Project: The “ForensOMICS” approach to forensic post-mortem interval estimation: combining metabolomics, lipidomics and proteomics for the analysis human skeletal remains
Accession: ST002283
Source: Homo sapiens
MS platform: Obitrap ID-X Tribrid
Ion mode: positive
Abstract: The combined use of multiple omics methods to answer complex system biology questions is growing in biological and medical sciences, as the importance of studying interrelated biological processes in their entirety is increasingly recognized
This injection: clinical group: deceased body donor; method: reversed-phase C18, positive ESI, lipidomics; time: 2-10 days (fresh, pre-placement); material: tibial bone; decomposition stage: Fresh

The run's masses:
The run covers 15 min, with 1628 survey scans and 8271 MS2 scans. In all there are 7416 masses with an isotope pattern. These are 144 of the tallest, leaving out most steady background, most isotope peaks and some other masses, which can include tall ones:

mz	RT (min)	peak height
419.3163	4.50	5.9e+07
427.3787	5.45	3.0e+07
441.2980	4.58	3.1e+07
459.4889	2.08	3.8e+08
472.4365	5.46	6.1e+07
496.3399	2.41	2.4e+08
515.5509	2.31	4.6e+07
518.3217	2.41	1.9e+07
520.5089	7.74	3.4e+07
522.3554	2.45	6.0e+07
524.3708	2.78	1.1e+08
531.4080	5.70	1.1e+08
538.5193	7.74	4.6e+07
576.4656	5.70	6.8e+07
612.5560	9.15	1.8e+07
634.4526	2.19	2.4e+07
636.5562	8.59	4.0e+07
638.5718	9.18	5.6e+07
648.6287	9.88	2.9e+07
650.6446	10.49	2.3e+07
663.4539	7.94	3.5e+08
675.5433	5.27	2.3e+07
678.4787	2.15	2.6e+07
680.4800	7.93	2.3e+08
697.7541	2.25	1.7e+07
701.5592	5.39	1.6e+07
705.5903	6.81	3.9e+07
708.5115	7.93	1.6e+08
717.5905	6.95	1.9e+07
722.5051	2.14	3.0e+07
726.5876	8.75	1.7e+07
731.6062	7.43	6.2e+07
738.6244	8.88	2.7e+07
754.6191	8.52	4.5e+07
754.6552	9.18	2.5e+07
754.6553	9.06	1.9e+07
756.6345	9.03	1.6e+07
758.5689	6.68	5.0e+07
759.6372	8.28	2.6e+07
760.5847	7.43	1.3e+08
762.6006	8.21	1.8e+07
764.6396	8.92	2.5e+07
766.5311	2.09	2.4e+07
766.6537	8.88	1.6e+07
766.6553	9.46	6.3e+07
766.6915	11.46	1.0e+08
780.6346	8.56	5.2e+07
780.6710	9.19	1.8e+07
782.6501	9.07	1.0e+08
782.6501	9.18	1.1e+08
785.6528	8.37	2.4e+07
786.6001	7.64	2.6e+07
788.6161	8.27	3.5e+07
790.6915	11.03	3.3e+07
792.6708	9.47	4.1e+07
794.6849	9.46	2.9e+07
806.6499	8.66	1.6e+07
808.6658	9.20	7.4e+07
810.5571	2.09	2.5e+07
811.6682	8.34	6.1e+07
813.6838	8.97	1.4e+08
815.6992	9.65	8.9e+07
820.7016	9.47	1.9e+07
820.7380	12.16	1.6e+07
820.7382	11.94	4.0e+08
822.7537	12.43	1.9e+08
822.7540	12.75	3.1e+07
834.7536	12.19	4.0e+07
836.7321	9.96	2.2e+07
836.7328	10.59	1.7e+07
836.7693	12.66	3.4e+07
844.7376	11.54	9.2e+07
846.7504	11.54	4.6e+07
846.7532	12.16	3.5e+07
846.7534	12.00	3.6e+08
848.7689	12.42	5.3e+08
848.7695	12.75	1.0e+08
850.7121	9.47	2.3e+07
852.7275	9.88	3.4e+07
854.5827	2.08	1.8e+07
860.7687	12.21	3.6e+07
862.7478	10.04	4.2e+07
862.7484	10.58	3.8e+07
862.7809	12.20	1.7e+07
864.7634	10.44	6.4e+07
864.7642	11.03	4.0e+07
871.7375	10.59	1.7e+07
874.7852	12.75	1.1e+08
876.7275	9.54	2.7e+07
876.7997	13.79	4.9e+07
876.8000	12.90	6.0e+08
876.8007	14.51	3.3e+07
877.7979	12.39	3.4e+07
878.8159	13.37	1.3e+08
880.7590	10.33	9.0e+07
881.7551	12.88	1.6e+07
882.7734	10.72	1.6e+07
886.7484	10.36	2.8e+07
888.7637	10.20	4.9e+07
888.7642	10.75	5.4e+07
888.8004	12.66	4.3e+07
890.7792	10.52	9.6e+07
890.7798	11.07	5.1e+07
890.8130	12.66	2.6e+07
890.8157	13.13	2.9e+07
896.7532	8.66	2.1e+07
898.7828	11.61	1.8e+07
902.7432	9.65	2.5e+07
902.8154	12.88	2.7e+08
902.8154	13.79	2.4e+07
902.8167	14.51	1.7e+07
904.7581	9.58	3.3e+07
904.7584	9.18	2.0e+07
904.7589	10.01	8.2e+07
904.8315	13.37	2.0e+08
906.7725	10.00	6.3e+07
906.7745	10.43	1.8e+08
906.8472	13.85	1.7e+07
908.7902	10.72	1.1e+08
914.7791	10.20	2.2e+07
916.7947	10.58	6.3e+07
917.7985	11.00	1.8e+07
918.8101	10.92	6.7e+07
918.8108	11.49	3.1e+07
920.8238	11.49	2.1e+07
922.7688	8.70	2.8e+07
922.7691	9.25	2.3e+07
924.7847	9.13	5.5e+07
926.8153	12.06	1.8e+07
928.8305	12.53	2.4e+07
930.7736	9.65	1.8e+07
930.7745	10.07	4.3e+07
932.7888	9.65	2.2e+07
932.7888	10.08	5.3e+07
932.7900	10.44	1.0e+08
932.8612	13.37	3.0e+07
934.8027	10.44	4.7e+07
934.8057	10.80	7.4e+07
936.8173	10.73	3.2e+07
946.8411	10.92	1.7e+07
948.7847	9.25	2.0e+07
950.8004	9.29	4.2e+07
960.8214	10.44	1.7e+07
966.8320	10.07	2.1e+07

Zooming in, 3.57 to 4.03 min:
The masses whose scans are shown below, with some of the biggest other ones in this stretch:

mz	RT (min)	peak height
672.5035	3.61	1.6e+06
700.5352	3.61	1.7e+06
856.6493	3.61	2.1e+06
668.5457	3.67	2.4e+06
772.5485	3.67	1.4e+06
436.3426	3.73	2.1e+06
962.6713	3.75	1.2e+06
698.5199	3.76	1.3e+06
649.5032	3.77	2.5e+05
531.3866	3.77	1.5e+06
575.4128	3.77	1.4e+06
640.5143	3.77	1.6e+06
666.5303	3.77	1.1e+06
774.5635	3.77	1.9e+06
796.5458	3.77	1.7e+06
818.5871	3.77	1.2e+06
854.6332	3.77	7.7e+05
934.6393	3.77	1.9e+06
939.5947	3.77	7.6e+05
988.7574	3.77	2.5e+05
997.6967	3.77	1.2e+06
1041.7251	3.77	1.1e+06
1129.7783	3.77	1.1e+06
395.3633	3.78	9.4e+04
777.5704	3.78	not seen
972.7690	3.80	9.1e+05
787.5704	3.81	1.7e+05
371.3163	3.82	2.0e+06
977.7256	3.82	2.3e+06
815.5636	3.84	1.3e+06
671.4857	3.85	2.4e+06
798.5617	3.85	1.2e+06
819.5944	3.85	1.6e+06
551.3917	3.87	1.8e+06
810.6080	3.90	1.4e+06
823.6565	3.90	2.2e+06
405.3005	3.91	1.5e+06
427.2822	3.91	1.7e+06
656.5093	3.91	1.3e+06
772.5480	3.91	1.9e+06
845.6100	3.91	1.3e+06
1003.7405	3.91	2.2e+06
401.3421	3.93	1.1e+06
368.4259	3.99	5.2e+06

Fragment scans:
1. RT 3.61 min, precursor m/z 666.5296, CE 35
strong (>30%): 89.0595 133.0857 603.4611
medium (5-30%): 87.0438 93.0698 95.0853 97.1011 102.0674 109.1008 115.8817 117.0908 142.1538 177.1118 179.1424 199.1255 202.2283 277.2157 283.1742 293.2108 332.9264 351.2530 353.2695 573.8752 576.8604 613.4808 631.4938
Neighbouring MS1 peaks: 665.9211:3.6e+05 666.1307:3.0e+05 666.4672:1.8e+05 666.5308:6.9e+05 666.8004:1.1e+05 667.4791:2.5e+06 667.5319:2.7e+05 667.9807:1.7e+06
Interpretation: Best ion formula, uncertain: C39H72NO7+. The spectrum may be mixed.
Annotated peaks:
  m/z 87.0438 C4H7O2+
  m/z 93.0698 C7H9+
  m/z 95.0853 C7H11+
  m/z 97.1011 C7H13+
  m/z 109.1008 C8H13+
  m/z 117.0908 C6H13O2+
  m/z 179.1424 C12H19O+
  m/z 277.2157 C18H29O2+
  m/z 283.1742 C12H27O7+
  m/z 293.2108 C18H29O3+
  m/z 351.2530 C21H35O4+
  m/z 353.2695 C24H35NO+•
  m/z 603.4611 C37H63O6+
  m/z 613.4808 C39H65O5+ (loss of 2 H2O + NH3)
  m/z 631.4938 C39H67O6+ (loss of H2O + NH3)

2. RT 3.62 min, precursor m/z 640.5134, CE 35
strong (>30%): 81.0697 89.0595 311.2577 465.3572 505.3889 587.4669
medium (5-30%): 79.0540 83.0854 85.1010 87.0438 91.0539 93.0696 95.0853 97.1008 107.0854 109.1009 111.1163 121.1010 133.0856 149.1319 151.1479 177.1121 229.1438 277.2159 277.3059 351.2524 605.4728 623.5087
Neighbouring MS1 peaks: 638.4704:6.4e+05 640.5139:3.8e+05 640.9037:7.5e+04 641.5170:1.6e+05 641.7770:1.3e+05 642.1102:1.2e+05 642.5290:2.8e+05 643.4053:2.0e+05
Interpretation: Best ion formula, uncertain: C37H70NO7+.
Annotated peaks:
  m/z 79.0540 C6H7+
  m/z 81.0697 C6H9+
  m/z 83.0854 C6H11+
  m/z 85.1010 C6H13+
  m/z 87.0438 C4H7O2+
  m/z 91.0539 C7H7+
  m/z 93.0696 C7H9+
  m/z 95.0853 C7H11+
  m/z 97.1008 C7H13+
  m/z 107.0854 C8H11+
  m/z 109.1009 C8H13+
  m/z 111.1163 C8H15+
  m/z 121.1010 C9H13+
  m/z 149.1319 C11H17+
  m/z 151.1479 C11H19+
  m/z 229.1438 C12H21O4+
  m/z 277.2159 C18H29O2+
  m/z 311.2577 C19H35O3+
  m/z 351.2524 C21H35O4+
  m/z 465.3572 C28H49O5+
  m/z 587.4669 C37H63O5+ (loss of 2 H2O + NH3)

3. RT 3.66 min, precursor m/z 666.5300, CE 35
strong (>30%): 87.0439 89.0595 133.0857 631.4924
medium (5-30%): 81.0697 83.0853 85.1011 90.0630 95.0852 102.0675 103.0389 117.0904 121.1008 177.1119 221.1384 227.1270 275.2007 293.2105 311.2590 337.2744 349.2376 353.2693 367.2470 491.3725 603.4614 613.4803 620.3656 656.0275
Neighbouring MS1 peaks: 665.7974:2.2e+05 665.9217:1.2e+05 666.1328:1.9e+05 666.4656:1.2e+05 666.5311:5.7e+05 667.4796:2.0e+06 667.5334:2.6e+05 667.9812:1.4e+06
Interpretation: Best ion formula, uncertain: C39H72NO7+. The spectrum may be mixed.
Annotated peaks:
  m/z 81.0697 C6H9+
  m/z 83.0853 C6H11+
  m/z 85.1011 C6H13+
  m/z 87.0439 C4H7O2+
  m/z 95.0852 C7H11+
  m/z 103.0389 C4H7O3+
  m/z 117.0904 C6H13O2+
  m/z 121.1008 C9H13+
  m/z 227.1270 C12H19O4+
  m/z 275.2007 C18H27O2+
  m/z 293.2105 C18H29O3+
  m/z 337.2744 C21H37O3+
  m/z 349.2376 C21H33O4+
  m/z 353.2693 C21H37O4+
  m/z 367.2470 C21H35O5+
  m/z 491.3725 C30H51O5+
  m/z 603.4614 C37H63O6+
  m/z 613.4803 C39H65O5+ (loss of 2 H2O + NH3)
  m/z 631.4924 C39H67O6+ (loss of H2O + NH3)

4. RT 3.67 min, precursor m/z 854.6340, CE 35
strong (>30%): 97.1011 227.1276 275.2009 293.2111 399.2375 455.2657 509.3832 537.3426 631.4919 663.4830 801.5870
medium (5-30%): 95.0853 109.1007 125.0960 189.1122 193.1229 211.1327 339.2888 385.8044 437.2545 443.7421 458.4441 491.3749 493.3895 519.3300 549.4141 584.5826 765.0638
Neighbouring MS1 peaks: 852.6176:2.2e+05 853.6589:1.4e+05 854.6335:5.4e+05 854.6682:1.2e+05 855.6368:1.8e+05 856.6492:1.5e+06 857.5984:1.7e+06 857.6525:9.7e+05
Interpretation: Low-mass fragments fit 125.0960 C8H13O+, 109.1007 C8H13+, 97.1011 C7H13+, 95.0853 C7H11+. Formula: undetermined. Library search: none.

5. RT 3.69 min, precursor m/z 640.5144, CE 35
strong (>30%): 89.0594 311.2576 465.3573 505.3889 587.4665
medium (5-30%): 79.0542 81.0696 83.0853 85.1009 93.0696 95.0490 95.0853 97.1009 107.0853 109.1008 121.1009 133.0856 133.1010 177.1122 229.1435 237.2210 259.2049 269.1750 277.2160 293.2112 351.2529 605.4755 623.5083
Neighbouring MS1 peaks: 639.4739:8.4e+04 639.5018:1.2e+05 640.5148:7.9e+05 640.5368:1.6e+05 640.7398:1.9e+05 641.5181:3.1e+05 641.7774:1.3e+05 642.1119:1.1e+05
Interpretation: Best ion formula, uncertain: C37H70NO7+.
Annotated peaks:
  m/z 79.0542 C6H7+
  m/z 81.0696 C6H9+
  m/z 83.0853 C6H11+
  m/z 85.1009 C6H13+
  m/z 93.0696 C7H9+
  m/z 95.0490 C6H7O+
  m/z 95.0853 C7H11+
  m/z 97.1009 C7H13+
  m/z 107.0853 C8H11+
  m/z 109.1008 C8H13+
  m/z 121.1009 C9H13+
  m/z 229.1435 C12H21O4+
  m/z 237.2210 C16H29O+
  m/z 259.2049 C18H27O+
  m/z 269.1750 C15H25O4+
  m/z 277.2160 C18H29O2+
  m/z 293.2112 C18H29O3+
  m/z 311.2576 C19H35O3+
  m/z 351.2529 C21H35O4+
  m/z 465.3573 C28H49O5+
  m/z 587.4665 C37H63O5+ (loss of 2 H2O + NH3)
  m/z 605.4755 C37H65O6+ (loss of H2O + NH3)
  m/z 623.5083 C37H69NO6+•

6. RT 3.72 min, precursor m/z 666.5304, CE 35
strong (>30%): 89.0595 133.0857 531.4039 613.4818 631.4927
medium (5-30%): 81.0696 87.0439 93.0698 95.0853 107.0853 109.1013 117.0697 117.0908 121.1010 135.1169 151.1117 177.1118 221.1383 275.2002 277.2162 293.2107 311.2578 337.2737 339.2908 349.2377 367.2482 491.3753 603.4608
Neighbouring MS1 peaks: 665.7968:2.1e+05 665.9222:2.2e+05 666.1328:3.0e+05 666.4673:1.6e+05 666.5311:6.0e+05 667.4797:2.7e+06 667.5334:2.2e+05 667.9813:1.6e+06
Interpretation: Best ion formula, uncertain: C39H72NO7+. The spectrum may be mixed.
Annotated peaks:
  m/z 81.0696 C6H9+
  m/z 87.0439 C4H7O2+
  m/z 93.0698 C7H9+
  m/z 95.0853 C7H11+
  m/z 107.0853 C8H11+
  m/z 109.1013 C8H13+
  m/z 117.0697 C9H9+
  m/z 117.0908 C6H13O2+
  m/z 121.1010 C9H13+
  m/z 135.1169 C10H15+
  m/z 151.1117 C10H15O+
  m/z 275.2002 C18H27O2+
  m/z 277.2162 C18H29O2+
  m/z 293.2107 C18H29O3+
  m/z 311.2578 C19H35O3+
  m/z 337.2737 C21H37O3+
  m/z 339.2908 C24H37N+•
  m/z 349.2377 C21H33O4+
  m/z 367.2482 C21H35O5+
  m/z 603.4608 C37H63O6+
  m/z 613.4818 C39H65O5+ (loss of 2 H2O + NH3)
  m/z 631.4927 C39H67O6+ (loss of H2O + NH3)

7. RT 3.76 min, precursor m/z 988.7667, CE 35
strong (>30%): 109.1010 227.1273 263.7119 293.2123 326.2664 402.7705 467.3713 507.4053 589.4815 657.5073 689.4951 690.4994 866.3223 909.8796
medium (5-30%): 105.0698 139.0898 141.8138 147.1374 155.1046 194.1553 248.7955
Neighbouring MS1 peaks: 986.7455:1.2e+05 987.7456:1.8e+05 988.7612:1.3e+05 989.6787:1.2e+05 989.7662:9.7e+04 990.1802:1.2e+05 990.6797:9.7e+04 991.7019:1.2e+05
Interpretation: Low-mass fragments fit 147.1374 C8H19O2+, 109.1010 C8H13+, 105.0698 C8H9+. Formula: undetermined. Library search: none.

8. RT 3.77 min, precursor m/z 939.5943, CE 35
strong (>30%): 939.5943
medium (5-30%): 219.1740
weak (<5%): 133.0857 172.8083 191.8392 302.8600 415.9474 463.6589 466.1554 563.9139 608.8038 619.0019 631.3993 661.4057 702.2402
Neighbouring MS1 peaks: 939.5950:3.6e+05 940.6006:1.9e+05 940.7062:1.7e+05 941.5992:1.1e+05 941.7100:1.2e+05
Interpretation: [M+Na]+ of C56H84O10; best candidate, uncertain: CC(C)(C)c1cc(CCC(=O)OCC(CO)(COC(=O)CCc2cc(C(C)(C)C)c(O)c(C(C)(C)C)c2)COC(=O)CCc2cc(C(C)(C)C)c(O)c(C(C)(C)C)c2)cc(C(C)(C)C)c1O. A better scan would help confirm this.
Annotated peaks:
  m/z 219.1740 C15H23O+
  m/z 631.3993 C40H55O6+
  m/z 939.5943 precursor
Possible structures for C56H84O10 [M+Na]+ (probability):
  CC(C)(C)c1cc(CCC(=O)OCC(CO)(COC(=O)CCc2cc(C(C)(C)C)c(O)c(C(C)(C)C)c2)COC(=O)CCc2cc(C(C)(C)C)c(O)c(C(C)(C)C)c2)cc(C(C)(C)C)c1O 0.67
  none of these 0.33

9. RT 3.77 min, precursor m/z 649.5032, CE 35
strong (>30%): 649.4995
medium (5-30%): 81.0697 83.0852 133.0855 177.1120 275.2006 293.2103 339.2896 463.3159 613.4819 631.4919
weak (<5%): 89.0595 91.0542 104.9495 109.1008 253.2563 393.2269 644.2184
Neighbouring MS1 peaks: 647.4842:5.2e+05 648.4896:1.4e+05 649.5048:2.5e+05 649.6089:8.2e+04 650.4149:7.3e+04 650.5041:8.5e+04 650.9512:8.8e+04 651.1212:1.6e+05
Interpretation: Best ion formula, uncertain: C39H69O7+.
Annotated peaks:
  m/z 81.0697 C6H9+
  m/z 83.0852 C6H11+
  m/z 91.0542 C7H7+
  m/z 109.1008 C8H13+
  m/z 275.2006 C18H27O2+
  m/z 293.2103 C18H29O3+
  m/z 339.2896 C21H39O3+
  m/z 393.2269 C22H33O6+
  m/z 613.4819 C39H65O5+ (loss of 2 H2O)
  m/z 631.4919 C39H67O6+ (loss of H2O)
  m/z 649.4995 precursor
Possible structures for C39H68O7 [M+H]+ (probability):
  Uvaricin, CCCCCCCCCCC(OC(C)=O)C1CCC(C2CCC(C(O)CCCCCCCCCCCCC3=CC(C)OC3=O)O2)O1 0.22
  CCCCCCCCCCCCC=CCCC(O)C1CCC(C2CCC(CCCCCCC(O)CC3=CC(C)OC3=O)O2)OCO1 0.06
  CCCCCCCCCCC(O)C1CCC(C2CCC(C(CCCCCCCCCCCCC3=CC(C)OC3=O)OC(C)=O)O2)O1 0.03
  CCCCCCCCCCCCC=CCCC1OCOC1CCC(O)C1CCC(CCCCCCC(O)CC2=CC(C)OC2=O)O1 0.03
  none of these 0.66

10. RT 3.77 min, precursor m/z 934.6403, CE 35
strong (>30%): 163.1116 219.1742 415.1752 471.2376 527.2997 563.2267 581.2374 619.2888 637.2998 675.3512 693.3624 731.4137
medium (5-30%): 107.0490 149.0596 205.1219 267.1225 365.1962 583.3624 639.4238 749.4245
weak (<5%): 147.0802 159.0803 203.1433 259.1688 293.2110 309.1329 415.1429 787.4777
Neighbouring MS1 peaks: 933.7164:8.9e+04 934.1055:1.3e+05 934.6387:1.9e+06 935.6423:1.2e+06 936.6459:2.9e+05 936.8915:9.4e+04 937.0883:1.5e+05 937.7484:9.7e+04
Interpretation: Comes out with scan 8, and the two masses fit one molecule, C56H84O10, as [M+Na]+ there and [M+NH4]+ here. [M+NH4]+ of C56H84O10; best candidate, uncertain: CC(C)(C)c1cc(CCC(=O)OCC(CO)(COC(=O)CCc2cc(C(C)(C)C)c(O)c(C(C)(C)C)c2)COC(=O)CCc2cc(C(C)(C)C)c(O)c(C(C)(C)C)c2)cc(C(C)(C)C)c1O.
Annotated peaks:
  m/z 107.0490 C7H7O+
  m/z 149.0596 C9H9O2+
  m/z 163.1116 C11H15O+
  m/z 205.1219 C13H17O2+
  m/z 219.1742 C15H23O+
  m/z 267.1225 C14H19O5+
  m/z 365.1962 C20H29O6+
  m/z 415.1752 C23H27O7+
  m/z 471.2376 C27H35O7+
  m/z 527.2997 C31H43O7+
  m/z 581.2374 C32H37O10+
  m/z 583.3624 C35H51O7+
  m/z 637.2998 C36H45O10+
  m/z 639.4238 C39H59O7+
  m/z 693.3624 C40H53O10+
  m/z 749.4245 C44H61O10+
Possible structures for C56H84O10 [M+NH4]+ (probability):
  CC(C)(C)c1cc(CCC(=O)OCC(CO)(COC(=O)CCc2cc(C(C)(C)C)c(O)c(C(C)(C)C)c2)COC(=O)CCc2cc(C(C)(C)C)c(O)c(C(C)(C)C)c2)cc(C(C)(C)C)c1O 0.53
  none of these 0.47

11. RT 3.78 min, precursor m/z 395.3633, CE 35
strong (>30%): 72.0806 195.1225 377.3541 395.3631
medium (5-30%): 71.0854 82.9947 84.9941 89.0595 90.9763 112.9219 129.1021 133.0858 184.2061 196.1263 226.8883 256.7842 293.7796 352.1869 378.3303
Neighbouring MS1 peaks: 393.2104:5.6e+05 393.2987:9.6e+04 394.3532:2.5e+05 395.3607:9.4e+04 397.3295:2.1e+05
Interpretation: Best ion formula, uncertain: C24H47N2O2+. The call may need more than this one scan.

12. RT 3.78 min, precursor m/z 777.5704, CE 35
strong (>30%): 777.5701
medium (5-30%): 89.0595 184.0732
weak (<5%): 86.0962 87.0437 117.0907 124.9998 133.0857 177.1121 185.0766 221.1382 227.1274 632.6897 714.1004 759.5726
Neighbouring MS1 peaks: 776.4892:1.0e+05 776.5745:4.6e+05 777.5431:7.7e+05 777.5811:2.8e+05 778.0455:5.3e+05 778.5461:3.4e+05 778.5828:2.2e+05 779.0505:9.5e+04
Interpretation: Low-mass fragments fit 117.0907 C6H13O2+, 89.0595 C4H9O2+, 87.0437 C4H7O2+, 86.0962 C5H12N+. Often a marker: 89.0595 (polyethylene glycol unit); isomers are possible. Formula: undetermined. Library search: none.

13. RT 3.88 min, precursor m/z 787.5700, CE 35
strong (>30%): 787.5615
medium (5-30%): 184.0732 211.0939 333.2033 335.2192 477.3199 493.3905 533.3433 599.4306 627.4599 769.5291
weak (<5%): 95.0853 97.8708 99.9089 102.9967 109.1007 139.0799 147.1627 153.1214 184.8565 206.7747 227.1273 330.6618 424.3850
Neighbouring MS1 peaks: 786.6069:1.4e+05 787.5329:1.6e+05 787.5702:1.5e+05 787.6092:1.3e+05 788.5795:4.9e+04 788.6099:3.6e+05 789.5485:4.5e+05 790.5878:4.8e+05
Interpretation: Low-mass fragments fit 109.1007 C8H13+, 95.0853 C7H11+. Formula: undetermined. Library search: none. The spectrum may be mixed.

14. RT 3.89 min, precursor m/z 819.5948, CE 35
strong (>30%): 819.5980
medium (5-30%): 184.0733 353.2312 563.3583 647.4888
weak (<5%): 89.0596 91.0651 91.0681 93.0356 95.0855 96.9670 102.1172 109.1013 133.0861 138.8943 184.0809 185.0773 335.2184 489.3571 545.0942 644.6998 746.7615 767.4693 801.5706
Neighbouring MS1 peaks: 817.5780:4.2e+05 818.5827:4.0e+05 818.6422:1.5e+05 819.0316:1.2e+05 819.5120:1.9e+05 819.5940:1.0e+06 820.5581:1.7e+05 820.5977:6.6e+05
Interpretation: Low-mass fragments fit 109.1013 C8H13+, 95.0855 C7H11+, 89.0596 C4H9O2+. Formula: undetermined. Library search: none.

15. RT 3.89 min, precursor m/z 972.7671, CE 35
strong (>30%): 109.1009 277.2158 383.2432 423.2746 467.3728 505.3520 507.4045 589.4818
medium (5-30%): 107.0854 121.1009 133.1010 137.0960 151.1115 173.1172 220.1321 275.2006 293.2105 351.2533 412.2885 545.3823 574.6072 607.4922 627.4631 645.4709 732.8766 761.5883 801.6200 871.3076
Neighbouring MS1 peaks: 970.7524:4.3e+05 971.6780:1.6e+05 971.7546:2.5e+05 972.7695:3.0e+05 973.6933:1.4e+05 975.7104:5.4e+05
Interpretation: Low-mass fragments fit 173.1172 C9H17O3+, 151.1115 C10H15O+, 137.0960 C9H13O+, 121.1009 C9H13+, 109.1009 C8H13+, 107.0854 C8H11+. Formula: undetermined. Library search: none.

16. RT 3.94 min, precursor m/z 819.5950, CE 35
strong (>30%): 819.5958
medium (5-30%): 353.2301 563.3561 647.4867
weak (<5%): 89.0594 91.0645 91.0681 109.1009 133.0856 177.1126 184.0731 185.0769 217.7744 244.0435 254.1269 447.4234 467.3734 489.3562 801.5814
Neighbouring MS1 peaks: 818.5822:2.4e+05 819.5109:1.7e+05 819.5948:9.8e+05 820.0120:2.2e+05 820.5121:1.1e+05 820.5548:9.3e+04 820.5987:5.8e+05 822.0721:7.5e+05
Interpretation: Low-mass fragments fit 109.1009 C8H13+, 89.0594 C4H9O2+. Often a marker: 89.0594 (polyethylene glycol unit); isomers are possible. Formula: undetermined. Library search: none.

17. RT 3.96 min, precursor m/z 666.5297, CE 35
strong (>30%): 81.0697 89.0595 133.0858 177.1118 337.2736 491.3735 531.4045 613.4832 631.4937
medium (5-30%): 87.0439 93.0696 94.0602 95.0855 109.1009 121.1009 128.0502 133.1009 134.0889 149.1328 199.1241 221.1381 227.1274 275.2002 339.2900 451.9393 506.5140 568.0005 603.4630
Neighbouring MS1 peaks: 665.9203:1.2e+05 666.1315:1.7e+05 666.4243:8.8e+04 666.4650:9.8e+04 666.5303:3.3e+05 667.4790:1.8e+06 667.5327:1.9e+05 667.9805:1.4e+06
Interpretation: Best ion formula, uncertain: C39H72NO7+. A better scan would help confirm this. The spectrum may be mixed.
Annotated peaks:
  m/z 81.0697 C6H9+
  m/z 87.0439 C4H7O2+
  m/z 93.0696 C7H9+
  m/z 95.0855 C7H11+
  m/z 109.1009 C8H13+
  m/z 121.1009 C9H13+
  m/z 149.1328 C11H17+
  m/z 227.1274 C12H19O4+
  m/z 275.2002 C18H27O2+
  m/z 337.2736 C21H37O3+
  m/z 339.2900 C21H39O3+
  m/z 491.3735 C30H51O5+
  m/z 603.4630 C37H63O6+
  m/z 613.4832 C39H65O5+ (loss of 2 H2O + NH3)
  m/z 631.4937 C39H67O6+ (loss of H2O + NH3)
Possible structures for C39H68O7 [M+NH4]+ (probability):
  Uvaricin, CCCCCCCCCCC(OC(C)=O)C1CCC(C2CCC(C(O)CCCCCCCCCCCCC3=CC(C)OC3=O)O2)O1 0.20
  none of these 0.80

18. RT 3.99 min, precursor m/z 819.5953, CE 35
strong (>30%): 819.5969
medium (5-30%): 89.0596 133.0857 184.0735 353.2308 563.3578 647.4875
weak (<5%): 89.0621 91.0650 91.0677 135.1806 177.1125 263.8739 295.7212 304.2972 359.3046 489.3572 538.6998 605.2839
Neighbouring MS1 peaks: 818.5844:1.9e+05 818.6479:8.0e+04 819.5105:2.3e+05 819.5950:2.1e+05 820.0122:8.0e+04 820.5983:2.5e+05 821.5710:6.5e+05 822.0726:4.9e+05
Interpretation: Low-mass fragments fit 89.0596 C4H9O2+. Often a marker: 89.0596 (polyethylene glycol unit); isomers are possible. Formula: undetermined. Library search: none. The spectrum may be mixed.

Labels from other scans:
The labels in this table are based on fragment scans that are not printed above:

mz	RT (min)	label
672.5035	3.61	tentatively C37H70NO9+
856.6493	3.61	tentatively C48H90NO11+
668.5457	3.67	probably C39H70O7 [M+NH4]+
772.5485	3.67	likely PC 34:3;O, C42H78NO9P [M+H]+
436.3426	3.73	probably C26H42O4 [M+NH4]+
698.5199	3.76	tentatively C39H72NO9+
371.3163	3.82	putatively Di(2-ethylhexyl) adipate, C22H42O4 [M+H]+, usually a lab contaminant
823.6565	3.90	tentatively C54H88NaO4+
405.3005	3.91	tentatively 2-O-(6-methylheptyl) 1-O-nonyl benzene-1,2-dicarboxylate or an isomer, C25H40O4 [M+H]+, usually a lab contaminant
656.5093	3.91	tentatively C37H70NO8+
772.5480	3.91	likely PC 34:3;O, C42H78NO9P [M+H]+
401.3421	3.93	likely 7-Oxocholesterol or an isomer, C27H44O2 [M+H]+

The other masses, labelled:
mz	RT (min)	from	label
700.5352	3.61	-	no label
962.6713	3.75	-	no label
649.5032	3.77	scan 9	tentatively C39H69O7+
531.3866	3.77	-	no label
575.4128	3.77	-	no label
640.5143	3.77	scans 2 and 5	tentatively C37H70NO7+
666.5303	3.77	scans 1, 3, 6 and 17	tentatively C39H72NO7+ (the spectrum may be mixed)
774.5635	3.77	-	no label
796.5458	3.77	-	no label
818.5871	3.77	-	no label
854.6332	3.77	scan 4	no label
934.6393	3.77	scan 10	tentatively CC(C)(C)c1cc(CCC(=O)OCC(CO)(COC(=O)CCc2cc(C(C)(C)C)c(O)c(C(C)(C)C)c2)COC(=O)CCc2cc(C(C)(C)C)c(O)c(C(C)(C)C)c2)cc(C(C)(C)C)c1O, C56H84O10 [M+NH4]+, usually a lab contaminant
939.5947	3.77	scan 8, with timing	probably [M+Na]+ of the molecule that gives 934.6393 (C56H84O10), usually a lab contaminant
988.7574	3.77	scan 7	no label
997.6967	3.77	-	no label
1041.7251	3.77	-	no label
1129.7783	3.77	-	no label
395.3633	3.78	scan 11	tentatively C24H47N2O2+
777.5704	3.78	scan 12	no label
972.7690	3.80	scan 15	no label
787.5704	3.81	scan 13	no label
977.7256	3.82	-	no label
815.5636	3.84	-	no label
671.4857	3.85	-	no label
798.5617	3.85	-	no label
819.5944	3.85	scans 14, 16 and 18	no label
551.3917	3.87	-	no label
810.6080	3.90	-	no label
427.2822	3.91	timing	probably [M+Na]+ of the molecule that gives 405.3005 (C25H40O4), usually a lab contaminant
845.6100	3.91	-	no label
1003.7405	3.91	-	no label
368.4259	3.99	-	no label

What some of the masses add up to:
- At 3.77 min, 2 masses probably come from one molecule, tentatively CC(C)(C)c1cc(CCC(=O)OCC(CO)(COC(=O)CCc2cc(C(C)(C)C)c(O)c(C(C)(C)C)c2)COC(=O)CCc2cc(C(C)(C)C)c(O)c(C(C)(C)C)c2)cc(C(C)(C)C)c1O (C56H84O10), usually a lab contaminant: 934.6393 [M+NH4]+ and 939.5947 [M+Na]+.
- At 3.91 min, 2 masses probably come from one molecule, tentatively 2-O-(6-methylheptyl) 1-O-nonyl benzene-1,2-dicarboxylate or an isomer (C25H40O4), usually a lab contaminant: 405.3005 [M+H]+ and 427.2822 [M+Na]+.